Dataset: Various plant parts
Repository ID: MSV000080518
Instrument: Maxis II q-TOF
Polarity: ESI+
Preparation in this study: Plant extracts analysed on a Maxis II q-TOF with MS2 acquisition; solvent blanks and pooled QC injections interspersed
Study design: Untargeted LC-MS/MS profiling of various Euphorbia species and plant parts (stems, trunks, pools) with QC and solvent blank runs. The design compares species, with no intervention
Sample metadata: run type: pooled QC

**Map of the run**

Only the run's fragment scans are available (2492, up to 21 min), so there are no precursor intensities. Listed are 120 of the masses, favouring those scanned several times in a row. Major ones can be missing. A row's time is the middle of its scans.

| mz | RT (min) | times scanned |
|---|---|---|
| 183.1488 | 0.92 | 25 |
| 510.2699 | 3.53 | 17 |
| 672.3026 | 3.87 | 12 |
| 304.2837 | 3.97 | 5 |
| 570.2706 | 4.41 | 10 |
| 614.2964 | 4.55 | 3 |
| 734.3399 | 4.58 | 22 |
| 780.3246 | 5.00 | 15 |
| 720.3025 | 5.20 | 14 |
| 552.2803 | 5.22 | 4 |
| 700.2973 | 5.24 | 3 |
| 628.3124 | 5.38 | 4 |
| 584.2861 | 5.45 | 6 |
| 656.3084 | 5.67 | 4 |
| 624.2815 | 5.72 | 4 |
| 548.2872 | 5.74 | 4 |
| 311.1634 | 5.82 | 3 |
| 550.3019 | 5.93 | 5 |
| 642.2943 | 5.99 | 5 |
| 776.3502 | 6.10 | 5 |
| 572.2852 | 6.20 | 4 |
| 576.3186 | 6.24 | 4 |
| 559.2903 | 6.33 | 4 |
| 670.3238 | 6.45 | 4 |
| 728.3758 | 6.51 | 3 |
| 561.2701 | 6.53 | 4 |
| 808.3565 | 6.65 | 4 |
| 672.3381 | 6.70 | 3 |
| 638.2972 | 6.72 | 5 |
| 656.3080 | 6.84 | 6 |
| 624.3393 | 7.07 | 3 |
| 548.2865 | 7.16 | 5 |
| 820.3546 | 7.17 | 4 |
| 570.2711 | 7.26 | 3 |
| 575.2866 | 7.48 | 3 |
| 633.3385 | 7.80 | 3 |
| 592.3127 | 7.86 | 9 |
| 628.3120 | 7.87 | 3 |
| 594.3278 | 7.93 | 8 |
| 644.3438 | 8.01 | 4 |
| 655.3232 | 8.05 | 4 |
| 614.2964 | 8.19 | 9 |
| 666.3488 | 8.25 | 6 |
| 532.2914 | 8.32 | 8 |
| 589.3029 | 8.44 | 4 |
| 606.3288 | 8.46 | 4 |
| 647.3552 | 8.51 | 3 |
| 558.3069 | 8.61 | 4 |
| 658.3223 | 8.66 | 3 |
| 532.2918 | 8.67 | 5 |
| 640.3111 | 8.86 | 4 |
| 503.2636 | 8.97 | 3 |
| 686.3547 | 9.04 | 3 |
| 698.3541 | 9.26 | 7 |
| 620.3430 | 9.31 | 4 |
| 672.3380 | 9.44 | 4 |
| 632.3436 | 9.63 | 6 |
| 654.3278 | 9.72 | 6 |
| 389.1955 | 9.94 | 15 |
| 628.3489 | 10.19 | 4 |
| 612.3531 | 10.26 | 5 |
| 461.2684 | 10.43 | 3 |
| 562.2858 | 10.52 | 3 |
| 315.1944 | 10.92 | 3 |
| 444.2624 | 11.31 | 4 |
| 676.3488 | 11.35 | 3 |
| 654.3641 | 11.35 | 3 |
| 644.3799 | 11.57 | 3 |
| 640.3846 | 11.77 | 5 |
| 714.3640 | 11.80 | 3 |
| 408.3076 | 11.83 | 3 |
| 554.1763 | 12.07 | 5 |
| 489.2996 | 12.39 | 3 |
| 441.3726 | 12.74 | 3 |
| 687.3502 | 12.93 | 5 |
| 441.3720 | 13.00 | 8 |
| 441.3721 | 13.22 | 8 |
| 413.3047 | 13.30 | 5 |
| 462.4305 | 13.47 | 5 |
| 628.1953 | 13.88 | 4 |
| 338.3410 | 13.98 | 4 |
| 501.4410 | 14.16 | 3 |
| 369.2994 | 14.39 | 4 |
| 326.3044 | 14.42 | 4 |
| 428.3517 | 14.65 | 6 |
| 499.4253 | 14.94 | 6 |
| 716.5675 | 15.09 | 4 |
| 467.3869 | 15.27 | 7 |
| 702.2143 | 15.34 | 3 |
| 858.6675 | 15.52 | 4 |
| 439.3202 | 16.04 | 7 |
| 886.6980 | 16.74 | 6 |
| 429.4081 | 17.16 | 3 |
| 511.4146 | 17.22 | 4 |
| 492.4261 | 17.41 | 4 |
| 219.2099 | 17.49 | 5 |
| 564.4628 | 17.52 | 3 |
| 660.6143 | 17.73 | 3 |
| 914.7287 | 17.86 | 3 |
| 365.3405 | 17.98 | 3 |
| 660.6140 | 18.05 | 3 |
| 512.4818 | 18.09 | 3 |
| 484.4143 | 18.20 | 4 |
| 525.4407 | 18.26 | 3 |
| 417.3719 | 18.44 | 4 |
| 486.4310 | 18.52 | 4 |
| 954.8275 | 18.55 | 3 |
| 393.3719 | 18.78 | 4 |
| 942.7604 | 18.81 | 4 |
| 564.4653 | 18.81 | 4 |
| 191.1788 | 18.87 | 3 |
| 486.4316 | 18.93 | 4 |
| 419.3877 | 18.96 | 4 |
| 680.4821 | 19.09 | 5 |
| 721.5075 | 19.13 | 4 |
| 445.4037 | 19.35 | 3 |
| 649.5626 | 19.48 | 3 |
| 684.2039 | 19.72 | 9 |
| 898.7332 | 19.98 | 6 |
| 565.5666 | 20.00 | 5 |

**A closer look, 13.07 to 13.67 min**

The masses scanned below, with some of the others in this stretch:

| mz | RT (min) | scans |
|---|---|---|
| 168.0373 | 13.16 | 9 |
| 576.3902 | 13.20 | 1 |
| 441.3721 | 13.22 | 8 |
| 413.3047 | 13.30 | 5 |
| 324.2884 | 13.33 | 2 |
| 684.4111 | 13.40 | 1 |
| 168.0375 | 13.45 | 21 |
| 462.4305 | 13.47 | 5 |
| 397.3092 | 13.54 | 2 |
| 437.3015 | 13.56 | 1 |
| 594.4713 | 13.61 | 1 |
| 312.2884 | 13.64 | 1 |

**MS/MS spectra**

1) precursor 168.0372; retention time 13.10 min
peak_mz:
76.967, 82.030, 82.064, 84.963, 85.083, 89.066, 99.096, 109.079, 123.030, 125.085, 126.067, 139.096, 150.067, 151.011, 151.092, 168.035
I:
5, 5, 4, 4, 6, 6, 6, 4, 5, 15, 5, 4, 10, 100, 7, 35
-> Mass differences fit NH3 to 151.011. Formula candidates: C4H7N3NaO3+, score 0.15. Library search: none.

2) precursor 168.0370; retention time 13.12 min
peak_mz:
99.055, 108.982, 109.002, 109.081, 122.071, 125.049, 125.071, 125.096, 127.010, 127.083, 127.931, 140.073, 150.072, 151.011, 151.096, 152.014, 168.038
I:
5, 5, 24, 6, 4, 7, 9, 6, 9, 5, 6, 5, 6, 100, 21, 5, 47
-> Mass differences fit NH3 to 151.011. Formula candidates: C4H7N3NaO3+, score 0.23. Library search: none.

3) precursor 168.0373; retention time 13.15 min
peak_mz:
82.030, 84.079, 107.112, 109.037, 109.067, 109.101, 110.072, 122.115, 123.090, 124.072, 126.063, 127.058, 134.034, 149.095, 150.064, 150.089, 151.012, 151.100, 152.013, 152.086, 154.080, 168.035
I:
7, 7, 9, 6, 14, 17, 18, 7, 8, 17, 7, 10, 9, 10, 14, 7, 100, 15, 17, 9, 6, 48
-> Mass differences fit NH3 to 151.012. Formula: undetermined. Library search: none.

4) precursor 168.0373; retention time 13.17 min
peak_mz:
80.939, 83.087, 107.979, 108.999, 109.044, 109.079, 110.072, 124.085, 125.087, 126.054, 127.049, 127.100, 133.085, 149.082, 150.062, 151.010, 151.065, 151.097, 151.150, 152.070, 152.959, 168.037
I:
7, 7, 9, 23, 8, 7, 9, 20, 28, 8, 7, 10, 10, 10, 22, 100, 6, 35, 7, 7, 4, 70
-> Mass differences fit NH3 to 151.010. Formula: undetermined. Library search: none.

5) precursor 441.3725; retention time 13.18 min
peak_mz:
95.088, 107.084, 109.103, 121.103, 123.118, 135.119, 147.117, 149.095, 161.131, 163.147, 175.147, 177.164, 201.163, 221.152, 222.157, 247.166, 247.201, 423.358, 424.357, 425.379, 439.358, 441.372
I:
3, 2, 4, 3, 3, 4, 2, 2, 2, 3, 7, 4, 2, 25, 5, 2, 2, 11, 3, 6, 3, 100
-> Ion C30H49O2+, likely [M+H]+ of C30H48O2; structure open.
Peaks:
  107.084 C8H11+
  121.103 C9H13+
  123.118 C9H15+
  147.117 C11H15+
  149.095 C10H13O+
  161.131 C12H17+
  163.147 C12H19+
  175.147 C13H19+
  177.164 C13H21+
  201.163 C15H21+
  221.152 C14H21O2+
  247.166 C16H23O2+
  423.358 C30H47O+ loss of H2O
  441.372 C30H49O2+ (precursor)

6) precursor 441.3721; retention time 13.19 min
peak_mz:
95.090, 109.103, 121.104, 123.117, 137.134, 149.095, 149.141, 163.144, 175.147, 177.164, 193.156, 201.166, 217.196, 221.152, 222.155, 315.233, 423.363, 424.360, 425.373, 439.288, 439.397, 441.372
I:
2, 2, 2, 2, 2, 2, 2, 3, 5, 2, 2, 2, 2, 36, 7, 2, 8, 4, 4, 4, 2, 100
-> Ion C30H49O2+, likely [M+H]+ of C30H48O2; structure open. This scan alone may not settle the call.
Peaks:
  109.103 C8H13+
  123.117 C9H15+
  137.134 C10H17+
  149.095 C10H13O+
  175.147 C13H19+
  177.164 C13H21+
  217.196 C16H25+
  221.152 C14H21O2+
  315.233 C21H31O2+
  423.363 C30H47O+ loss of H2O
  441.372 C30H49O2+ (precursor)

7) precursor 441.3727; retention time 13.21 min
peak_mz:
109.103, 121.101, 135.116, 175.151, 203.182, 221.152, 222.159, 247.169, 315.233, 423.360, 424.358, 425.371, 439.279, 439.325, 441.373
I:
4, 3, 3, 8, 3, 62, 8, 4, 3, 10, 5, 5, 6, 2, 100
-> Ion C30H49O2+, likely [M+H]+ of C30H48O2; structure open. This scan alone may not settle the call.
Peaks:
  109.103 C8H13+
  121.101 C9H13+
  135.116 C10H15+
  221.152 C14H21O2+
  247.169 C16H23O2+
  315.233 C21H31O2+
  423.360 C30H47O+ loss of H2O
  441.373 C30H49O2+ (precursor)

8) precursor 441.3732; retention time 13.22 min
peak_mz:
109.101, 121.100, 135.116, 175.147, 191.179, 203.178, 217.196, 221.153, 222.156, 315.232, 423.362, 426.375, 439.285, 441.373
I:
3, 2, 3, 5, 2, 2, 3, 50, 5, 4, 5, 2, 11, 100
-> Ion C30H49O2+, likely [M+H]+ of C30H48O2; structure open. This scan alone may not settle the call.
Peaks:
  109.101 C8H13+
  121.100 C9H13+
  135.116 C10H15+
  175.147 C13H19+
  191.179 C14H23+
  203.178 C15H23+
  217.196 C16H25+
  221.153 C14H21O2+
  315.232 C21H31O2+
  423.362 C30H47O+ loss of H2O
  441.373 C30H49O2+ (precursor)

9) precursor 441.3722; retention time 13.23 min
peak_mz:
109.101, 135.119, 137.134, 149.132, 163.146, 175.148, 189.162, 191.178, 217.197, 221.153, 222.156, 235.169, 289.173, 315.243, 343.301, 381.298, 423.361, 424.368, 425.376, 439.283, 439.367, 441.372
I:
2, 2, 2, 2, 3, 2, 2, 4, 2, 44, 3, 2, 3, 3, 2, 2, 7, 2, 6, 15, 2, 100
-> Ion C30H49O2+, likely [M+H]+ of C30H48O2; structure open.
Peaks:
  109.101 C8H13+
  149.132 C11H17+
  163.146 C12H19+
  175.148 C13H19+
  189.162 C14H21+
  191.178 C14H23+
  217.197 C16H25+
  221.153 C14H21O2+
  235.169 C15H23O2+
  343.301 C24H39O+ loss of C6H10O
  423.361 C30H47O+ loss of H2O
  441.372 C30H49O2+ (precursor)

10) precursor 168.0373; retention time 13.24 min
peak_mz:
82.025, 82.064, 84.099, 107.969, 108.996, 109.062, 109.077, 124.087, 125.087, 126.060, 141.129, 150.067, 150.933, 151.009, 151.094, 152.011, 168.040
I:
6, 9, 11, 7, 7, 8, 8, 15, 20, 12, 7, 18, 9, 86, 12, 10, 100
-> Mass differences fit NH3 to 151.009. Formula: undetermined. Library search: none.

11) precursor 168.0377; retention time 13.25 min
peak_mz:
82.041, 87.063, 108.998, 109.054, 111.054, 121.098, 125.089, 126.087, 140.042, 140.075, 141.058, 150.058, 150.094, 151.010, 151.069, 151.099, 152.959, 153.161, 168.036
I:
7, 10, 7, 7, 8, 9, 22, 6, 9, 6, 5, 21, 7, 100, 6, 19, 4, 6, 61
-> Mass differences fit NH3 to 151.010. Formula candidates: C4H7N3NaO3+, score 0.08. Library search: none.

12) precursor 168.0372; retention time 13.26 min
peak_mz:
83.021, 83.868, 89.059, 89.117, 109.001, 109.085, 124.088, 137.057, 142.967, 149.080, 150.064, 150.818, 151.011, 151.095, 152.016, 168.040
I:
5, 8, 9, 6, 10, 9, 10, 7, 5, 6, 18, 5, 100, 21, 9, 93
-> Mass differences fit NH3 to 151.011. Fragments with one fitting formula: 89.059 C4H9O2+. Formula candidates: C4H7N3NaO3+, score 0.08. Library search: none.

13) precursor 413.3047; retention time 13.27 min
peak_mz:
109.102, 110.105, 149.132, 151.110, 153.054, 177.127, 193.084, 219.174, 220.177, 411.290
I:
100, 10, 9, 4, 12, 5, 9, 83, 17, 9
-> Best ion formula, uncertain: C27H41O3+.
Peaks:
  109.102 C8H13+
  149.132 C11H17+
  151.110 C10H15O+
  153.054 C8H9O3+
  177.127 C12H17O+
  193.084 C11H13O3+
  219.174 C15H23O+
Ranked candidates for C27H40O3 [M+H]+:
  0.08 CCCCC=CC(C)=CC=CC(=O)OC1CCC2CC(=O)C(=C(C)C)CC2(C)C1C (in silico)
  0.06 CC=CCCC=CCCC=CC(=O)OC(=O)C=C(C)CCC=C(C)CCC=C(C)C
  0.86 none of these

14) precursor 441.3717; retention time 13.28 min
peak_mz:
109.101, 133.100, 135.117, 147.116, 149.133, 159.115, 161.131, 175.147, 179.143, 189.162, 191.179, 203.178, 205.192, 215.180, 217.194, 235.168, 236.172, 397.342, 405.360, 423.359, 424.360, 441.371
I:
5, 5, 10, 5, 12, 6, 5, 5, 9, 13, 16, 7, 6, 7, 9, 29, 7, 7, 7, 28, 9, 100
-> Ion C30H49O2+, likely [M+H]+ of C30H48O2; structure open. Likely class: Prenol lipids. This scan alone may not settle the call.
Peaks:
  109.101 C8H13+
  133.100 C10H13+
  135.117 C10H15+
  147.116 C11H15+
  149.133 C11H17+
  159.115 C12H15+
  161.131 C12H17+
  175.147 C13H19+
  179.143 C12H19O+
  189.162 C14H21+
  191.179 C14H23+
  203.178 C15H23+
  215.180 C16H23+
  217.194 C16H25+
  235.168 C15H23O2+
  397.342 C28H45O+ loss of C2H4O
  423.359 C30H47O+ loss of H2O
  441.371 C30H49O2+ (precursor)

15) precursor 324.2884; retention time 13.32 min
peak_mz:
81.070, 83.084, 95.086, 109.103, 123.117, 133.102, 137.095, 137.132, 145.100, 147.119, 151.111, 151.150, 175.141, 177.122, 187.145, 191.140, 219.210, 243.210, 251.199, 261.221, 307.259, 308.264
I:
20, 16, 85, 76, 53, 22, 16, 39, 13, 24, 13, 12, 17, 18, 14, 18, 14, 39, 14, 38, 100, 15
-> Ion formula C20H38NO2+; adduct and structure open.
Peaks:
  81.070 C6H9+
  83.084 C6H11+
  95.086 C7H11+
  123.117 C9H15+
  133.102 C10H13+
  137.095 C9H13O+
  137.132 C10H17+
  145.100 C11H13+
  151.111 C10H15O+
  219.210 C16H27+
  243.210 C18H27+
  251.199 C16H27O2+ loss of C4H11N
  261.221 C18H29O+
  307.259 C20H35O2+ loss of NH3

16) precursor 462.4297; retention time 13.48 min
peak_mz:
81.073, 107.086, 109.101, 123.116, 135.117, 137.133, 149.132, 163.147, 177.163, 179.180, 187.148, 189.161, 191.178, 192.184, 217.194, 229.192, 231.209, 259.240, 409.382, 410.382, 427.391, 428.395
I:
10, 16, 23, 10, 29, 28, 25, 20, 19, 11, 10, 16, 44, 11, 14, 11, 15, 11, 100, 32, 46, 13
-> Ion formula C30H56NO2+; adduct and structure open.
Peaks:
  107.086 C8H11+
  109.101 C8H13+
  123.116 C9H15+
  135.117 C10H15+
  137.133 C10H17+
  149.132 C11H17+
  163.147 C12H19+
  177.163 C13H21+
  179.180 C13H23+
  187.148 C14H19+
  189.161 C14H21+
  191.178 C14H23+
  217.194 C16H25+
  229.192 C17H25+
  231.209 C17H27+
  259.240 C19H31+
  409.382 C30H49+ loss of 2 H2O + NH3
  410.382 C29H48N+
  427.391 C30H51O+ loss of H2O + NH3

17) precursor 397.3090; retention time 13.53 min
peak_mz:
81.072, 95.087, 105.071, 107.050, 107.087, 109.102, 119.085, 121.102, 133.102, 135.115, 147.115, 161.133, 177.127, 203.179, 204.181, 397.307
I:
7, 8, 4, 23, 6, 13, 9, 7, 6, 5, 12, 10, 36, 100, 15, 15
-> Formula candidates: C27H41O2+, score 0.70. Under C27H41O2+: peaks explained: 203.179 C15H23+, 177.127 C12H17O+, 161.133 C12H17+, 147.115 C11H15+, 135.115 C10H15+, 133.102 C10H13+, 121.102 C9H13+, 119.085 C9H11+, 109.102 C8H13+, 107.087 C8H11+, 107.050 C7H7O+, 105.071 C8H9+, 95.087 C7H11+. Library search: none. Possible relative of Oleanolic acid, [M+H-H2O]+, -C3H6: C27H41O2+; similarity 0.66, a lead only.

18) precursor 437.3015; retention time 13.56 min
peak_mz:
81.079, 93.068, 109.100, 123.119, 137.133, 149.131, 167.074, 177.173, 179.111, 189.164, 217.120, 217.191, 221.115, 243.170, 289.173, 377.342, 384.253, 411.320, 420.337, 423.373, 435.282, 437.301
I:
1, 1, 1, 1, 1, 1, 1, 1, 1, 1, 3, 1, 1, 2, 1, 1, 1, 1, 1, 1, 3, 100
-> Ion C27H42NaO3+, likely [M+Na]+ of C27H42O3; structure open. This scan alone may not settle the call.
Peaks:
  137.133 C10H17+
  189.164 C14H21+
  243.170 C15H24NaO+
  437.301 C27H42NaO3+ (precursor)

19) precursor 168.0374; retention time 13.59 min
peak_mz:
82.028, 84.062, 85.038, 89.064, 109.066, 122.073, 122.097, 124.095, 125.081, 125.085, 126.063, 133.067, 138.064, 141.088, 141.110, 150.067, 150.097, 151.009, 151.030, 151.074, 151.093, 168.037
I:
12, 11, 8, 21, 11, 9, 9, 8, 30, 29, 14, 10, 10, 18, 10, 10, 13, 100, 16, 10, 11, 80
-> Mass differences fit NH3 to 151.009. Fragments with one fitting formula: 85.038 C3H5N2O+. Formula: undetermined. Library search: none.

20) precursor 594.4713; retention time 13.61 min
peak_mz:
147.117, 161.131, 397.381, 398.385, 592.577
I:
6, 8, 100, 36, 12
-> Formula C35H60O6, ion [M+NH4]+. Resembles Daucosterol (CCC(CCC(C)C1CCC2C3CC=C4CC(OC5OC(CO)C(O)C(O)C5O)CCC4(C)C3CCC12C)C(C)C) but not peak for peak; possibly an isomer. Class: Steroids and steroid derivatives.
Peaks:
  397.381 C29H49+

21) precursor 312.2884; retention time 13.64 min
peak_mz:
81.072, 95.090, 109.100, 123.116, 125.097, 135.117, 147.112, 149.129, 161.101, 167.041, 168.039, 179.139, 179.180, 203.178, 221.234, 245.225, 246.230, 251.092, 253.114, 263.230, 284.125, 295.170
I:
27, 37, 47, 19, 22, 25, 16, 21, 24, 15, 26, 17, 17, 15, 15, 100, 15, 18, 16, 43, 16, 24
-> Best ion formula, uncertain: C19H38NO2+. Some main peaks are unassigned, so the spectrum may be mixed.

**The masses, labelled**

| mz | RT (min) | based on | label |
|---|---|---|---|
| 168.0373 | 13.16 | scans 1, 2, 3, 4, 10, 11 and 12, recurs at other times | no label (perhaps background, or a peak's tail) |
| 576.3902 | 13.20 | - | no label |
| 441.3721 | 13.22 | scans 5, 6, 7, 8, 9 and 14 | probably C30H48O2 [M+H]+ |
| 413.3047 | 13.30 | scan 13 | tentatively C27H41O3+ |
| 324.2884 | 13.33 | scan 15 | C20H38NO2+ |
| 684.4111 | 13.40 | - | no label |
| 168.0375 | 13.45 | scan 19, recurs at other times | no label (perhaps background, or a peak's tail) |
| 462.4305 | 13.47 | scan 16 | C30H56NO2+ |
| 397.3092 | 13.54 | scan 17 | no label |
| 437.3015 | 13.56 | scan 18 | probably C27H42O3 [M+Na]+ |
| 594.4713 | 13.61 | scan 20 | tentatively Daucosterol or an isomer, C35H60O6 [M+NH4]+ |
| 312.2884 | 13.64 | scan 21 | tentatively C19H38NO2+ (the spectrum may be mixed) |